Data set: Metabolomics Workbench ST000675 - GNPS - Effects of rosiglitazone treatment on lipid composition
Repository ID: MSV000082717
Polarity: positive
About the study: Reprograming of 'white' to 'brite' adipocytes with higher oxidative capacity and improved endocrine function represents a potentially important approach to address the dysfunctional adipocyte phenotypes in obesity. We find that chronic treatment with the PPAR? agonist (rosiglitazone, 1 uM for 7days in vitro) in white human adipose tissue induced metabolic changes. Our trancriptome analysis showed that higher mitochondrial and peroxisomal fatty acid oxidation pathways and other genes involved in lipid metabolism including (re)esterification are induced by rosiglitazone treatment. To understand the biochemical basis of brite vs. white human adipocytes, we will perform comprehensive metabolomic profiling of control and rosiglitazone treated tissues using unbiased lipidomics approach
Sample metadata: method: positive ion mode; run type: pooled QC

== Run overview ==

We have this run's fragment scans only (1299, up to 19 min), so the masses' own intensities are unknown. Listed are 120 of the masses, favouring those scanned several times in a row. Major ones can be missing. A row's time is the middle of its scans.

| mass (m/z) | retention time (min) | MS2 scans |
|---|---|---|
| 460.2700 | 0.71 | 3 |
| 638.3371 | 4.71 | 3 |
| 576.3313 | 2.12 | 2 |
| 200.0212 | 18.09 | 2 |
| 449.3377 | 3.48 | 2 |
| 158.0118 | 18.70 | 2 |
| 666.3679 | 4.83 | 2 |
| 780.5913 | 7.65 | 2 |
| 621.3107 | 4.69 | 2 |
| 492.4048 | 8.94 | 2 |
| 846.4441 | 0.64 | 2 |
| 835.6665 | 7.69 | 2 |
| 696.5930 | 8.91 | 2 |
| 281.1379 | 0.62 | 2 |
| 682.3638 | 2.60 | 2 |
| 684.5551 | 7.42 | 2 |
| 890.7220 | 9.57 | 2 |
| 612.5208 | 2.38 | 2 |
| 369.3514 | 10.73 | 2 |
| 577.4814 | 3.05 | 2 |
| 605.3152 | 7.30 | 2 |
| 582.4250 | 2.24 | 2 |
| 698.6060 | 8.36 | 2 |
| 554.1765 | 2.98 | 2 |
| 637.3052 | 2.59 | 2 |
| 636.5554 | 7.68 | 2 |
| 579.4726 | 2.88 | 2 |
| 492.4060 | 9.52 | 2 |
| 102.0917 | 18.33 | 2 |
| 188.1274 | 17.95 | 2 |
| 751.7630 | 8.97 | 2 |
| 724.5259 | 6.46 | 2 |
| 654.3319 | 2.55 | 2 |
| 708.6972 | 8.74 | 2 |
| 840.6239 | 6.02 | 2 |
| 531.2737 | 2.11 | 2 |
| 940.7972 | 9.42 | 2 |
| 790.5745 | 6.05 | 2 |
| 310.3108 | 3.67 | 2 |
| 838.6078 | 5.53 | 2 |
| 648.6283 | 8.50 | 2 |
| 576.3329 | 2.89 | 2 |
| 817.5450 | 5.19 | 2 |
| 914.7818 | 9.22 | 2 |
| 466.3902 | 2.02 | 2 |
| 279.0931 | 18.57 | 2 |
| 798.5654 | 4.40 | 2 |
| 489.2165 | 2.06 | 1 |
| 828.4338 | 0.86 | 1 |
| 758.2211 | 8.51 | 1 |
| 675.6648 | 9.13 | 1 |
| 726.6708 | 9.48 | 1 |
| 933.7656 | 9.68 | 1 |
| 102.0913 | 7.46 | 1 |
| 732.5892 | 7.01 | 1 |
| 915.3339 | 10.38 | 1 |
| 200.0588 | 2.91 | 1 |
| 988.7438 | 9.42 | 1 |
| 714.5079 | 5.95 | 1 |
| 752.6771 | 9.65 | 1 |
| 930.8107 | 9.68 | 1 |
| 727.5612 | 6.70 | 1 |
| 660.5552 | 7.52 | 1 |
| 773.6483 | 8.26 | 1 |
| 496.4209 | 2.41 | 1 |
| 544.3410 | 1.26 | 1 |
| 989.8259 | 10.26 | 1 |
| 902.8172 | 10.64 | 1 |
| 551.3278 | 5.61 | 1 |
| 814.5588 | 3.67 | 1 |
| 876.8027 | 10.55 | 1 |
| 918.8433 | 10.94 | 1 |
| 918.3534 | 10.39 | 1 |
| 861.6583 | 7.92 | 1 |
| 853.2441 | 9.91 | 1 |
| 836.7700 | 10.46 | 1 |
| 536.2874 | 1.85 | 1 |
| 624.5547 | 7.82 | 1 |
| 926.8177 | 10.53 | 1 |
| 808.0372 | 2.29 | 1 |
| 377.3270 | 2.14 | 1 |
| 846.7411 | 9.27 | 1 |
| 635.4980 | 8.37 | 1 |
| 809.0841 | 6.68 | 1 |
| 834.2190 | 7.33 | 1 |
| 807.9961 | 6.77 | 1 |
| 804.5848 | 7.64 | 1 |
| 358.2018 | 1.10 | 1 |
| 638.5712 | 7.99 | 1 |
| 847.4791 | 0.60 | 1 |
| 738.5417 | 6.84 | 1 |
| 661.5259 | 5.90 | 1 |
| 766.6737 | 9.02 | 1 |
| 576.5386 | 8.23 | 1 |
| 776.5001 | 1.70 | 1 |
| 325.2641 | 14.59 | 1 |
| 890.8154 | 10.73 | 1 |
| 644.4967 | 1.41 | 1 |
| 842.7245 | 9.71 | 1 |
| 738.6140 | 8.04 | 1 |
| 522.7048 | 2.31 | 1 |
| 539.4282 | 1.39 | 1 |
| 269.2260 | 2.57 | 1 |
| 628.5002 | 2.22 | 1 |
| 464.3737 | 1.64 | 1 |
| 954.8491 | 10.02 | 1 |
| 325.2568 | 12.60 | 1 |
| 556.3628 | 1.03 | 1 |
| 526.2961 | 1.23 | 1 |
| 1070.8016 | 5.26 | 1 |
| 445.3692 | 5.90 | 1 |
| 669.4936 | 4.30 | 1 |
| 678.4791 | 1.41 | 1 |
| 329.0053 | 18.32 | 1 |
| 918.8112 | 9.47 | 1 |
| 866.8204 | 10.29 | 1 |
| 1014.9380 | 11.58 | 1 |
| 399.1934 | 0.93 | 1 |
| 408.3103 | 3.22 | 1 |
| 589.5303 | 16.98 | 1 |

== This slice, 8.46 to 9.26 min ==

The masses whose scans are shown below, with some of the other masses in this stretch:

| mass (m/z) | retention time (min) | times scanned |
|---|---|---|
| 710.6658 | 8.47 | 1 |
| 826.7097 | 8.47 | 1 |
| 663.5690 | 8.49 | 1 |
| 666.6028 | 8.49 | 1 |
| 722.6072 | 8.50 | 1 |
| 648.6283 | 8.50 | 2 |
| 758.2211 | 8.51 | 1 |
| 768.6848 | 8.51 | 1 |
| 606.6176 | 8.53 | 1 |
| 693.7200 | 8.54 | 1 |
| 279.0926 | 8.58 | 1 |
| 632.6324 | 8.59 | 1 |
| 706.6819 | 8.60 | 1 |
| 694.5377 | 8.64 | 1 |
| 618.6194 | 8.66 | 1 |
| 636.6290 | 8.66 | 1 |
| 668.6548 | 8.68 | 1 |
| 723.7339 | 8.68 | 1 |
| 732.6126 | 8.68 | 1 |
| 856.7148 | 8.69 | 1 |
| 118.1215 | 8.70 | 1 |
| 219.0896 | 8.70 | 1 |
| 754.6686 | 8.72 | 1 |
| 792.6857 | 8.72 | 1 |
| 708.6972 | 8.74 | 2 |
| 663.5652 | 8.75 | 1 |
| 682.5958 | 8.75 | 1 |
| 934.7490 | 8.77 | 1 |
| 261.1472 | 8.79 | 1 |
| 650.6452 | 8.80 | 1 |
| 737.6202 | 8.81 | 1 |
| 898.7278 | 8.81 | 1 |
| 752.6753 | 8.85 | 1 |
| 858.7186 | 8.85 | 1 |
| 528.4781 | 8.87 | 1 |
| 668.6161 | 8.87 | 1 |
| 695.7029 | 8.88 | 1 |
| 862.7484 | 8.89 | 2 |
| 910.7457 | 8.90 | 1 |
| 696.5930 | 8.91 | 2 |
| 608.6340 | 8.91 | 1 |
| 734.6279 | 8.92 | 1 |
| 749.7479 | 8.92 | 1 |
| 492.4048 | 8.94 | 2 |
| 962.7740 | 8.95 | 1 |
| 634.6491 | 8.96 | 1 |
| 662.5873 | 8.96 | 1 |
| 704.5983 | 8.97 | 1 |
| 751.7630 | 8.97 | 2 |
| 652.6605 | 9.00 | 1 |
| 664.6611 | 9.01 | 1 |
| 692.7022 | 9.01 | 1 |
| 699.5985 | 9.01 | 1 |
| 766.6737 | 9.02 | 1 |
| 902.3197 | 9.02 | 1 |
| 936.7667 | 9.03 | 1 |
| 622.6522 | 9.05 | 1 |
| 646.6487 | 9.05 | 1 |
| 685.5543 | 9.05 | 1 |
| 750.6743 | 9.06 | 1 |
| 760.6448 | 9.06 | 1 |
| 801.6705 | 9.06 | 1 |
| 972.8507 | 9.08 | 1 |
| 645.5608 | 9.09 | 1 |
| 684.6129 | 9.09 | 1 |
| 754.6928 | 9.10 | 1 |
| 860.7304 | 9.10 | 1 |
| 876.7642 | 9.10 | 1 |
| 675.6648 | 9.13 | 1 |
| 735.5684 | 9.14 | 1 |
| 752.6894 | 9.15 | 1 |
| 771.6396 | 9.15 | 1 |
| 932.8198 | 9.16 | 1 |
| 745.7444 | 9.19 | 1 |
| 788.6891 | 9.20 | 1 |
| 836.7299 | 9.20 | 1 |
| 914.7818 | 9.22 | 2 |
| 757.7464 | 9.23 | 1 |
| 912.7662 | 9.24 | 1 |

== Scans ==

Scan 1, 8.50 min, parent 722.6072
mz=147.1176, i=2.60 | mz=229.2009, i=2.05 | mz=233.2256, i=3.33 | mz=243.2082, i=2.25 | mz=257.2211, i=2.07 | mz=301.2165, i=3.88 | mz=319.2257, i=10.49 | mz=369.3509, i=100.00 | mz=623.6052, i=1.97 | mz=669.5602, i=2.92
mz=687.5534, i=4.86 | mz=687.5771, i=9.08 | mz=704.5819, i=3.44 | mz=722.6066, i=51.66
Lipid CE 20:4;O2 (C47H76O4, [M+NH4]+); chains and positions are not fixed.
Peak formulas, by exact mass: 722.6066: precursor; 687.5771: C47H75O3+ loss of H2O + NH3; 369.3509: C27H45+; 319.2257: C20H31O3+

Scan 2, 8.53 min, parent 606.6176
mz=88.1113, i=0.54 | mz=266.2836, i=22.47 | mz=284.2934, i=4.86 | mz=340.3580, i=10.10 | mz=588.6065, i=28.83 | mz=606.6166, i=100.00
Ion formula C40H80NO2+; adduct and structure open. Class: Sphingolipids.
Peak formulas, by exact mass: 606.6166: precursor; 588.6065: C40H78NO+ loss of H2O; 340.3580: C22H46NO+; 284.2934: C18H38NO+; 266.2836: C18H36N+

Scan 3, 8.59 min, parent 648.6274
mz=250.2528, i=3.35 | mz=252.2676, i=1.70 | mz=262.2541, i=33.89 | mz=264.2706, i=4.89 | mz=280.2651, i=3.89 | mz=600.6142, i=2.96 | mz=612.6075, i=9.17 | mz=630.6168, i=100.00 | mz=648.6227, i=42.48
Ion formula C42H82NO3+; adduct and structure open. Class: Sphingolipids.
Peak formulas, by exact mass: 648.6227: precursor; 630.6168: C42H80NO2+ loss of H2O; 612.6075: C42H78NO+ loss of 2 H2O; 264.2706: C18H34N+; 262.2541: C18H32N+

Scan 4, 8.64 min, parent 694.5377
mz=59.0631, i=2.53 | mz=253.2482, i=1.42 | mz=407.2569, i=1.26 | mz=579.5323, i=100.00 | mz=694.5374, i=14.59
Tentative composition C39H77KNO6+. Another ion of the same compound would help confirm this.
Peak formulas, by exact mass: 694.5374: precursor; 579.5323: C37H71O4+ loss of C2H6KNO2

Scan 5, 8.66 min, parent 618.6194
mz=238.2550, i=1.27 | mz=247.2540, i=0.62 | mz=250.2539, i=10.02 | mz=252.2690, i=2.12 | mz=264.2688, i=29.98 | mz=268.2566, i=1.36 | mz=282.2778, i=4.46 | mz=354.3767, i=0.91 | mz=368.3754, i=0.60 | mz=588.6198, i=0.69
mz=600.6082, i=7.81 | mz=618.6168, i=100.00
Ion formula C41H80NO2+; adduct and structure open. Class: Sphingolipids.
Peak formulas, by exact mass: 618.6168: precursor; 600.6082: C41H78NO+ loss of H2O; 282.2778: C18H36NO+; 264.2688: C18H34N+; 252.2690: C17H34N+; 250.2539: C17H32N+; 238.2550: C16H32N+

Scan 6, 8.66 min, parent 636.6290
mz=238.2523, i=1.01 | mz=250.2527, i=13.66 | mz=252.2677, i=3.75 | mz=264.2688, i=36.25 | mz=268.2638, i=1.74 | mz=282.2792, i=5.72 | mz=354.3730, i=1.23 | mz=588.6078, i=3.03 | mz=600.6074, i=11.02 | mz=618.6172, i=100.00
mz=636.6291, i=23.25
[M+H]+ of Cer 41:1;O2, C41H81NO3 (rule-based lipid annotation).
Peak formulas, by exact mass: 636.6291: precursor; 618.6172: C41H80NO2+ loss of H2O; 600.6074: C41H78NO+ loss of 2 H2O; 282.2792: C18H36NO+; 264.2688: C18H34N+; 250.2527: C17H32N+

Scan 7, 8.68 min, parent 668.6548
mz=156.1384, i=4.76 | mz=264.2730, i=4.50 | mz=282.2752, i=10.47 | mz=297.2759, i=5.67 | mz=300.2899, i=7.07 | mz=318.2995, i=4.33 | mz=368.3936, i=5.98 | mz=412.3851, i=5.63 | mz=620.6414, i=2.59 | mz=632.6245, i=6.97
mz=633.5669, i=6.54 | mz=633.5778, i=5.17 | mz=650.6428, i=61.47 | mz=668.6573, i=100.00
Losses from the precursor: H2O to 650.6428. Candidate ion formulas, none certain: C42H86NO4+ 0.90. The first would be C42H85NO4 as [M+H]+. Assuming C42H86NO4+: assigned ions: 650.6428 C42H84NO3+, 318.2995 C18H40NO3+, 300.2899 C18H38NO2+, 156.1384 C9H18NO+.

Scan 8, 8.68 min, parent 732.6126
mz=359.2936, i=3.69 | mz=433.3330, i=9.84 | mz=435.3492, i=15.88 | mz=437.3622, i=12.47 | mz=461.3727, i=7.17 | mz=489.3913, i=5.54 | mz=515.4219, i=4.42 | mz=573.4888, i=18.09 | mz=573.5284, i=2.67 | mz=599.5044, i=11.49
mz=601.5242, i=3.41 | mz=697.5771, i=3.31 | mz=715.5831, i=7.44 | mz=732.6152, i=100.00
Tentative composition C45H82NO6+.
Peak formulas, by exact mass: 732.6152: precursor; 697.5771: C45H77O5+ loss of H2O + NH3; 599.5044: C39H67O4+ loss of C6H15NO2; 573.5284: C38H69O3+ loss of C7H13NO3; 573.4888: C37H65O4+ loss of C8H17NO2; 489.3913: C31H53O4+; 437.3622: C27H49O4+; 435.3492: C27H47O4+; 433.3330: C27H45O4+; 359.2936: C24H39O2+

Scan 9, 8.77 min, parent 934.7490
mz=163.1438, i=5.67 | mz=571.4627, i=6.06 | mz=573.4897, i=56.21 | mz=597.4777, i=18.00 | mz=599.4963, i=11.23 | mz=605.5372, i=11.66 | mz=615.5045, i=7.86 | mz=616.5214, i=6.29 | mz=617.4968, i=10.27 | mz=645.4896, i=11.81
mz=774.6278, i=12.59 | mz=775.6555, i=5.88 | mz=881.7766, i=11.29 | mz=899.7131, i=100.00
Ion formula C57H101NNaO7+; adduct and structure open. Another ion of the same compound would help confirm this.
Peak formulas, by exact mass: 775.6555: C50H88NaO4+ loss of C7H13NO3; 645.4896: C41H66NaO4+; 605.5372: C35H73O7+

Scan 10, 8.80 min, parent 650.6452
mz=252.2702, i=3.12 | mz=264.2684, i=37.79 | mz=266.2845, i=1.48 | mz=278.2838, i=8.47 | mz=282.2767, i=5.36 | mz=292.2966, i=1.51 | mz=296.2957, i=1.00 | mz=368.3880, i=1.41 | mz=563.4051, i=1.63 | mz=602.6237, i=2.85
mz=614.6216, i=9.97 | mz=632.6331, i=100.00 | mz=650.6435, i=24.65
Ion formula C42H84NO3+; adduct and structure open. Class: Sphingolipids.
Peak formulas, by exact mass: 650.6435: precursor; 632.6331: C42H82NO2+ loss of H2O; 614.6216: C42H80NO+ loss of 2 H2O; 278.2838: C19H36N+; 264.2684: C18H34N+

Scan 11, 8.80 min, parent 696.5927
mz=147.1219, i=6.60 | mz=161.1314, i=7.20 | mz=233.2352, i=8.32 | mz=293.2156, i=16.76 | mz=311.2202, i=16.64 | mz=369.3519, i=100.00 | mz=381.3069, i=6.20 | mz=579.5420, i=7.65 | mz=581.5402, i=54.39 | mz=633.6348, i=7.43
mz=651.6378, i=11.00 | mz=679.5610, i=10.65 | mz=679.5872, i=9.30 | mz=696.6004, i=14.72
Ion formula C45H78NO4+; adduct and structure open. Class: Steroids and steroid derivatives.
Peak formulas, by exact mass: 696.6004: precursor; 369.3519: C27H45+; 311.2202: C18H31O4+; 293.2156: C21H27N+•

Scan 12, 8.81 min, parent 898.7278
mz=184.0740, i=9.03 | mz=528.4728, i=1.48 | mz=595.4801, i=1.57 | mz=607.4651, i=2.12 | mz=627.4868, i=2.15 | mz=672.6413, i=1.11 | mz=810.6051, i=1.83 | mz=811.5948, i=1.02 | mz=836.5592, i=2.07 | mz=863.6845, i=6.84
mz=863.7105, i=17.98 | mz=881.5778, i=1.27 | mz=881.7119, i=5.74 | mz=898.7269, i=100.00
Fragments are those of a phosphatidylcholine. Mass fits PC 44:2, C52H100NO8P, as [M+H]+. Sum composition; the individual chains are not resolved.
Peak formulas, by exact mass: 898.7269: precursor; 863.7105: C52H98NO6P+•; 863.6845: C52H96O7P+ loss of H2O + NH3; 672.6413: C41H87NO3P+; 184.0740: C5H15NO4P+

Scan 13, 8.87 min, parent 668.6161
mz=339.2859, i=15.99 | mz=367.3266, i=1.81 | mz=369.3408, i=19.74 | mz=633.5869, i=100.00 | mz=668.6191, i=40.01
Likely formula C41H78O5 ([M+NH4]+, ion C41H82NO5+). Class: Glycerolipids.
Peak formulas, by exact mass: 668.6191: precursor; 633.5869: C41H77O4+ loss of H2O + NH3

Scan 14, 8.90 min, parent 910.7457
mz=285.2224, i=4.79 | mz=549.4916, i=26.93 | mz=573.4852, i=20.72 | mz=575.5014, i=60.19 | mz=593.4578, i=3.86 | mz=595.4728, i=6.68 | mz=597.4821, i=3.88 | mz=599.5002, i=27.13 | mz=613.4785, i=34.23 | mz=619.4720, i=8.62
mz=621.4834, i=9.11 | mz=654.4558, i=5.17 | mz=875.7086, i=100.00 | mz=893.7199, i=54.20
Ion formula C57H100NO7+; adduct and structure open. Class: Glycerolipids.
Peak formulas, by exact mass: 893.7199: C57H97O7+ loss of NH3; 875.7086: C57H95O6+ loss of H2O + NH3; 599.5002: C39H67O4+; 595.4728: C39H63O4+; 575.5014: C37H67O4+; 573.4852: C37H65O4+; 285.2224: C20H29O+

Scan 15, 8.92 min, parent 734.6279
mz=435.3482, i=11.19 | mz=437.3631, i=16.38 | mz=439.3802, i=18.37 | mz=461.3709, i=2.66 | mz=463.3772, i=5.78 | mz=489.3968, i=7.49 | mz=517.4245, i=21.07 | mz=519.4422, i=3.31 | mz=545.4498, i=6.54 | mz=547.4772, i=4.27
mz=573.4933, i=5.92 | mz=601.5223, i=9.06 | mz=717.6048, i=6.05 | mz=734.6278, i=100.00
Ion formula C45H84NO6+; adduct and structure open. Class: Glycerolipids.
Peak formulas, by exact mass: 734.6278: precursor; 717.6048: C45H81O6+ loss of NH3; 601.5223: C39H69O4+ loss of C6H15NO2; 519.4422: C33H59O4+; 517.4245: C33H57O4+; 489.3968: C31H53O4+; 463.3772: C29H51O4+; 439.3802: C27H51O4+; 437.3631: C27H49O4+; 435.3482: C27H47O4+

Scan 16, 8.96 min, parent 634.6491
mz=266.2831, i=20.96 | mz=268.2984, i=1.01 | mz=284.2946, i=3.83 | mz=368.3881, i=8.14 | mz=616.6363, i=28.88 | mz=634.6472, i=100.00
Ion formula C42H84NO2+; adduct and structure open.
Peak formulas, by exact mass: 634.6472: precursor; 616.6363: C42H82NO+ loss of H2O; 368.3881: C24H50NO+; 284.2946: C18H38NO+; 266.2831: C18H36N+

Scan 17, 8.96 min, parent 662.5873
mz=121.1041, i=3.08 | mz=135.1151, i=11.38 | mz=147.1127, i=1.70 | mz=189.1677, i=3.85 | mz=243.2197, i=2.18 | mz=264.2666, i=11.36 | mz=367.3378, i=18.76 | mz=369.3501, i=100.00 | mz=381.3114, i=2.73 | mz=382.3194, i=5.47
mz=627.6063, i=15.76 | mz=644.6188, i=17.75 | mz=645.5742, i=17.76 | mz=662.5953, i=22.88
[M+NH4]+ of CE 18:4, C45H72O2 (rule-based lipid annotation).
Peak formulas, by exact mass: 662.5953: precursor; 369.3501: C27H45+; 367.3378: C27H43+

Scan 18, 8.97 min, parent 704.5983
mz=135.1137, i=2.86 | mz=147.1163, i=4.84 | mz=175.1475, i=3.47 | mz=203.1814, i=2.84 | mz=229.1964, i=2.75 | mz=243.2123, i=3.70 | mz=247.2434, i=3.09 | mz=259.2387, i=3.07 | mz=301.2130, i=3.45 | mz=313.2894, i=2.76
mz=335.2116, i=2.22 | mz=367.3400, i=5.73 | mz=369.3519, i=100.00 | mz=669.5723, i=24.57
Probably CE 20:5;O, C47H74O3, as [M+NH4]+.
Peak formulas, by exact mass: 369.3519: C27H45+; 147.1163: C11H15+

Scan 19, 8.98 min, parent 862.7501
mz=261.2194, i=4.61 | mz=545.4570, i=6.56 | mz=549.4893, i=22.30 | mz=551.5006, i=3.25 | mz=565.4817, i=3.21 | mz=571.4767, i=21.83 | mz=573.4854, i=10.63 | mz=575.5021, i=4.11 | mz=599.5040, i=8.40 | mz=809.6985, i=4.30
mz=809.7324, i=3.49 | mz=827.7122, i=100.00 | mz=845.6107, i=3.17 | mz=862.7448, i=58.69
Likely formula C53H96O7 ([M+NH4]+, ion C53H100NO7+).
Peak formulas, by exact mass: 862.7448: precursor; 827.7122: C53H95O6+ loss of H2O + NH3; 809.6985: C53H93O5+ loss of 2 H2O + NH3; 575.5021: C37H67O4+; 573.4854: C37H65O4+; 549.4893: C35H65O4+; 545.4570: C35H61O4+

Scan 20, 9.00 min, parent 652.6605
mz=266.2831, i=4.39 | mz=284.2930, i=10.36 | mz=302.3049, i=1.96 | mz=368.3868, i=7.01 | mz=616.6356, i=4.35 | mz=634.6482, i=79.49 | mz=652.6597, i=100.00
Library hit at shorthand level: Cer 42:0;O2 | C42H85NO3 | [M+H]+. Only the total of carbons and double bonds is known. Class: ceramide.
Peak formulas, by exact mass: 652.6597: precursor; 634.6482: C42H84NO2+ loss of H2O; 368.3868: C24H50NO+; 302.3049: C18H40NO2+; 266.2831: C18H36N+

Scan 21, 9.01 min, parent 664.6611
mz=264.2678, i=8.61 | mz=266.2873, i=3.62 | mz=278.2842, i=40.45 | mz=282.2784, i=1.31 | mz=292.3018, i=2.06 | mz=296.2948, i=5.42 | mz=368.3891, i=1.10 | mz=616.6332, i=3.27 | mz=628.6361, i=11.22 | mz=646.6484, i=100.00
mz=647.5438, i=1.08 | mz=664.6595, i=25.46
Ion formula C43H86NO3+; adduct and structure open. Class: Sphingolipids.
Peak formulas, by exact mass: 664.6595: precursor; 646.6484: C43H84NO2+ loss of H2O; 628.6361: C43H82NO+ loss of 2 H2O; 296.2948: C19H38NO+; 278.2842: C19H36N+; 264.2678: C18H34N+

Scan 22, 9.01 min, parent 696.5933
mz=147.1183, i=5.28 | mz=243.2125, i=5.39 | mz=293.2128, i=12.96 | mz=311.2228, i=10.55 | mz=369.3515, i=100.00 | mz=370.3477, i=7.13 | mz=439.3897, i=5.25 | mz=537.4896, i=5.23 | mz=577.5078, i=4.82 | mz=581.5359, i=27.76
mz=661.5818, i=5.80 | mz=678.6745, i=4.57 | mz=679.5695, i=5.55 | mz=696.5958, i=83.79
Ion formula C45H78NO4+; adduct and structure open. Class: Steroids and steroid derivatives.
Peak formulas, by exact mass: 696.5958: precursor; 679.5695: C45H75O4+ loss of NH3; 537.4896: C34H65O4+ loss of C11H13N; 370.3477: C26H44N+; 369.3515: C27H45+; 311.2228: C18H31O4+; 293.2128: C18H29O3+; 243.2125: C18H27+

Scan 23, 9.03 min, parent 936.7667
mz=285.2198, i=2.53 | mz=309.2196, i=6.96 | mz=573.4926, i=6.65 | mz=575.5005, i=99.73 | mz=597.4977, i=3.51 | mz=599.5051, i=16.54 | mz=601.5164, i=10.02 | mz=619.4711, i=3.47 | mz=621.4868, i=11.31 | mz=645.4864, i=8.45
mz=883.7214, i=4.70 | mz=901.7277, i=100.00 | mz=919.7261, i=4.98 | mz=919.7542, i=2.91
Tentative composition C59H102NO7+.
Peak formulas, by exact mass: 901.7277: C59H97O6+ loss of H2O + NH3; 883.7214: C59H95O5+ loss of 2 H2O + NH3; 621.4868: C41H65O4+; 601.5164: C39H69O4+; 599.5051: C39H67O4+; 575.5005: C37H67O4+

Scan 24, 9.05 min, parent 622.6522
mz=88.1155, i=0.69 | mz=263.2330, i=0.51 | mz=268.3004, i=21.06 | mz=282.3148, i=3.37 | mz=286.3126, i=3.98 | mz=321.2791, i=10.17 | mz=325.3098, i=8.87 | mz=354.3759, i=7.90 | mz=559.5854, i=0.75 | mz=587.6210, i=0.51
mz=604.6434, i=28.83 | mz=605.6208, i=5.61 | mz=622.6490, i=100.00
Likely formula C41H83NO2 ([M+H]+, ion C41H84NO2+).
Peak formulas, by exact mass: 622.6490: precursor; 605.6208: C41H81O2+ loss of NH3; 604.6434: C41H82NO+ loss of H2O; 354.3759: C23H48NO+; 325.3098: C21H41O2+; 286.3126: C18H40NO+; 282.3148: C19H40N+; 268.3004: C18H38N+
Possible structures for C41H83NO2 [M+H]+ (probability): CCCCCCCCCCCCCCCCCCCCCCC(=O)NC(C)C(O)CCCCCCCCCCCCCCC (in silico), p=0.18; other, p=0.82

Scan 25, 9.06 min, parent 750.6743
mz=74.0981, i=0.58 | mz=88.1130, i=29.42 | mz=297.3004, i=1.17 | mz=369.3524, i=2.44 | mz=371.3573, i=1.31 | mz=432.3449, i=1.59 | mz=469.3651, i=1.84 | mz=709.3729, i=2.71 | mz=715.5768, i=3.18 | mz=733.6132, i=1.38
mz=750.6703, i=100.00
Small ions: 88.1130 C5H14N+. Candidate ion formulas, none certain: C43H93NO6P+ 0.34.

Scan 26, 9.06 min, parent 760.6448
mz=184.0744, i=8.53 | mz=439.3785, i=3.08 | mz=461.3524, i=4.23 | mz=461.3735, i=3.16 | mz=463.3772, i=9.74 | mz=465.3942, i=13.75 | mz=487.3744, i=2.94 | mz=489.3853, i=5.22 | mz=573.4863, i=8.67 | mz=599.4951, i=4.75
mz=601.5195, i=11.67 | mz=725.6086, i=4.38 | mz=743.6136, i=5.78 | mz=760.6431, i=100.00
Precursor ion composition C47H86NO6+; no structure assigned.
Peak formulas, by exact mass: 760.6431: precursor; 725.6086: C47H81O5+ loss of H2O + NH3; 601.5195: C39H69O4+ loss of C8H17NO2; 599.4951: C38H65NO4+•; 573.4863: C37H65O4+ loss of C10H21NO2; 489.3853: C30H51NO4+•; 465.3942: C29H53O4+; 463.3772: C29H51O4+; 461.3524: C28H47NO4+•; 439.3785: C27H51O4+

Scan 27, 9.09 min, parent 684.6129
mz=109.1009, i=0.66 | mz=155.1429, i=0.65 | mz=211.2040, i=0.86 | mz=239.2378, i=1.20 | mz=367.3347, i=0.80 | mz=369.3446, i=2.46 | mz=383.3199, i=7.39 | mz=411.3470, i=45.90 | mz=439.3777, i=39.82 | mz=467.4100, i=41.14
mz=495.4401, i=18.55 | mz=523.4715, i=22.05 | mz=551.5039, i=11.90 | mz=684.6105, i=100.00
[M+NH4]+ of TG 38:0, C41H78O6 (rule-based lipid annotation).
Peak formulas, by exact mass: 684.6105: precursor; 551.5039: C35H67O4+ loss of C6H15NO2; 523.4715: C33H63O4+ loss of C8H19NO2; 495.4401: C31H59O4+ loss of C10H23NO2; 467.4100: C29H55O4+; 439.3777: C27H51O4+; 411.3470: C25H47O4+

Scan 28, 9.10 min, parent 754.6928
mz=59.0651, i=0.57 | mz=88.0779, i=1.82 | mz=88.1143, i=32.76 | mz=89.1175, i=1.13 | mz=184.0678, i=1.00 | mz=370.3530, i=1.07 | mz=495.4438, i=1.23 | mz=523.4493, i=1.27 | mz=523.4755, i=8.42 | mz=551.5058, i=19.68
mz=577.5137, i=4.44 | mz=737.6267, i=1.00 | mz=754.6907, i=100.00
Formula only (level 4): ion C46H92NO6+; adduct uncertain.
Peak formulas, by exact mass: 754.6907: precursor; 551.5058: C35H67O4+; 523.4755: C33H63O4+

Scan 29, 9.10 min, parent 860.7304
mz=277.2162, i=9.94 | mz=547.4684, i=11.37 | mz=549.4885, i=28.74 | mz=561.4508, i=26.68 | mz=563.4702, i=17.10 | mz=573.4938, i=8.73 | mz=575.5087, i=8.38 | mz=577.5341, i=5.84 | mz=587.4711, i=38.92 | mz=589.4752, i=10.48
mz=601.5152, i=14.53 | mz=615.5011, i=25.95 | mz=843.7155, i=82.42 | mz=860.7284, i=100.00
Ion formula C53H98NO7+; adduct and structure open. Class: Glycerolipids.
Peak formulas, by exact mass: 860.7284: precursor; 615.5011: C39H67O5+; 587.4711: C37H63O5+; 563.4702: C35H63O5+; 561.4508: C35H61O5+; 549.4885: C35H65O4+; 277.2162: C18H29O2+

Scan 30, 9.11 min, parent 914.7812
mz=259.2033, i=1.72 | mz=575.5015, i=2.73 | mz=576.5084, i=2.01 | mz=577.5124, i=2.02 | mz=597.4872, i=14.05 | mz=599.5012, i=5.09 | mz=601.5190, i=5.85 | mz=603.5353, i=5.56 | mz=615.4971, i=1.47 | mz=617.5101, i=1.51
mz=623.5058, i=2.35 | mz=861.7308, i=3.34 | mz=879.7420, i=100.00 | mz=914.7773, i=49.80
Likely formula C57H100O7 ([M+NH4]+, ion C57H104NO7+). Class: Glycerolipids.
Peak formulas, by exact mass: 914.7773: precursor; 879.7420: C57H99O6+ loss of H2O + NH3; 603.5353: C39H71O4+; 601.5190: C39H69O4+; 599.5012: C39H67O4+; 597.4872: C39H65O4+

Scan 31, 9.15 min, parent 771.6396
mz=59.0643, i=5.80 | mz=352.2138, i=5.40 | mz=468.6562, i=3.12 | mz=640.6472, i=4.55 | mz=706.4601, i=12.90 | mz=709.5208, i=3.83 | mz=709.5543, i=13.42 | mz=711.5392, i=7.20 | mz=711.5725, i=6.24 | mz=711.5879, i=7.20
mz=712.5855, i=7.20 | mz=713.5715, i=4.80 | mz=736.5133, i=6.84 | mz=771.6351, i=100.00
Ion formula C51H83N2O3+; adduct and structure open. Another ion of the same compound would help confirm this.

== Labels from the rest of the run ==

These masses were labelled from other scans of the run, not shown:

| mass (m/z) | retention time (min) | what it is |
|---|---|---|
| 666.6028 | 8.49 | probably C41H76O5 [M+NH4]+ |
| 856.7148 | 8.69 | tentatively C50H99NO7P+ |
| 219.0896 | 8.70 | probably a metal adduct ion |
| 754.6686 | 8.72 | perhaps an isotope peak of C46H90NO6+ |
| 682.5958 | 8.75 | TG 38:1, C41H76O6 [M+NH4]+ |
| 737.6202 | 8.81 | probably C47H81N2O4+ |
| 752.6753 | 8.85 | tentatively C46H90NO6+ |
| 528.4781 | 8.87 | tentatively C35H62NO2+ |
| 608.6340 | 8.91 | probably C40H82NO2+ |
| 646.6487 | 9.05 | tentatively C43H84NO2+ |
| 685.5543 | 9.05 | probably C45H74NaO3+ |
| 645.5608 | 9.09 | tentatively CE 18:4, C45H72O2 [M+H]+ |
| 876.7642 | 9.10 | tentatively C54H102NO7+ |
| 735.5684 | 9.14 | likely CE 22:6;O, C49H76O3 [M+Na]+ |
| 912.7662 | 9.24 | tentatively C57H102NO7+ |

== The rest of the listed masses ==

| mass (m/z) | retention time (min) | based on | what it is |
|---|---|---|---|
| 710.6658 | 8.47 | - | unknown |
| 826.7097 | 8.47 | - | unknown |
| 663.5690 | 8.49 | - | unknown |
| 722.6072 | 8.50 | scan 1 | CE 20:4;O2, C47H76O4 [M+NH4]+ |
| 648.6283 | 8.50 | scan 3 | C42H82NO3+ |
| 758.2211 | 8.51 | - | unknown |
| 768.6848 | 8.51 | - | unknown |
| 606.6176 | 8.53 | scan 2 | C40H80NO2+ |
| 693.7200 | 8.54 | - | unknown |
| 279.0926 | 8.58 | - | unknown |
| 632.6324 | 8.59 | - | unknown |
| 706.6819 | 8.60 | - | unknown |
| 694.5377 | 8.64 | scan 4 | tentatively C39H77KNO6+ |
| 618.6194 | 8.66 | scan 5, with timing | probably [M+H-H2O]+ of the molecule that gives 636.6290 (Cer 41:1;O2) |
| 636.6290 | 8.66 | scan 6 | Cer 41:1;O2, C41H81NO3 [M+H]+ |
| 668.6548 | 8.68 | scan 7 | unknown |
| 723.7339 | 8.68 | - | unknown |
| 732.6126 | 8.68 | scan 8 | tentatively C45H82NO6+ |
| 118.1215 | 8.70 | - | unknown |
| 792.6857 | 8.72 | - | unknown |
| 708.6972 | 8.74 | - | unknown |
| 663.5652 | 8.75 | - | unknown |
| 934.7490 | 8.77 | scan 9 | probably C57H101NNaO7+ |
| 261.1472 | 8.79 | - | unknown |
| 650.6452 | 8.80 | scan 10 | C42H84NO3+ |
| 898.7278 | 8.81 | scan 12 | PC 44:2, C52H100NO8P [M+H]+ |
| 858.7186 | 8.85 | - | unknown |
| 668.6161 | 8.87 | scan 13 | probably C41H78O5 [M+NH4]+ |
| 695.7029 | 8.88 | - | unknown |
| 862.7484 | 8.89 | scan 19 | probably C53H96O7 [M+NH4]+ |
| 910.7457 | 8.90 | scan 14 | C57H100NO7+ |
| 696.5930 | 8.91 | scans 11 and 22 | C45H78NO4+ |
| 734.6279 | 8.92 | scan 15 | C45H84NO6+ |
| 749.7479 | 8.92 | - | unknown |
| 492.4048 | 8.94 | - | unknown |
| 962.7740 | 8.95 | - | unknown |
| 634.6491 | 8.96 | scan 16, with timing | probably [M+H-H2O]+ of the molecule that gives 652.6605 (putatively Cer 42:0;O2) |
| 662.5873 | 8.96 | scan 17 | CE 18:4, C45H72O2 [M+NH4]+ |
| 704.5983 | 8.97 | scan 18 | likely CE 20:5;O, C47H74O3 [M+NH4]+ |
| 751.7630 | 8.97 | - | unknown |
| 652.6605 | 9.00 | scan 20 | putatively Cer 42:0;O2, C42H85NO3 [M+H]+ |
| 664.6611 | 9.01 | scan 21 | C43H86NO3+ |
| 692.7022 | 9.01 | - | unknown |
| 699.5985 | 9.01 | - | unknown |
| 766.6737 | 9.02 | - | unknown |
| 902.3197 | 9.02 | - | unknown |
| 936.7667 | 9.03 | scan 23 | tentatively C59H102NO7+ |
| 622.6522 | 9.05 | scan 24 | probably C41H83NO2 [M+H]+ |
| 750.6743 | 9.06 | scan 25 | unknown |
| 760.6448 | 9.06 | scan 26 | C47H86NO6+ |
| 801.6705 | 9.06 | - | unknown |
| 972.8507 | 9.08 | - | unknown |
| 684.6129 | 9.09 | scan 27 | TG 38:0, C41H78O6 [M+NH4]+ |
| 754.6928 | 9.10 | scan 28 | C46H92NO6+ |
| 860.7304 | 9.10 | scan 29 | C53H98NO7+ |
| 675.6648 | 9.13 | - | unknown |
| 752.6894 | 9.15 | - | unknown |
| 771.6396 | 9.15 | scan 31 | probably C51H83N2O3+ |
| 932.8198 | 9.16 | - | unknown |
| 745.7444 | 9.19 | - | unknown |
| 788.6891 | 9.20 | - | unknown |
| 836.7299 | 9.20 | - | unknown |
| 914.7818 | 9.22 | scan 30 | probably C57H100O7 [M+NH4]+ |
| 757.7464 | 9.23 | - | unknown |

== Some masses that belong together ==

- At 8.66 min, 2 masses probably come from one molecule, Cer 41:1;O2 (C41H81NO3): 636.6290 [M+H]+ and 618.6194 [M+H-H2O]+.
- At 9.00 min, 2 masses probably come from one molecule, putatively Cer 42:0;O2 (C42H85NO3): 652.6605 [M+H]+ and 634.6491 [M+H-H2O]+.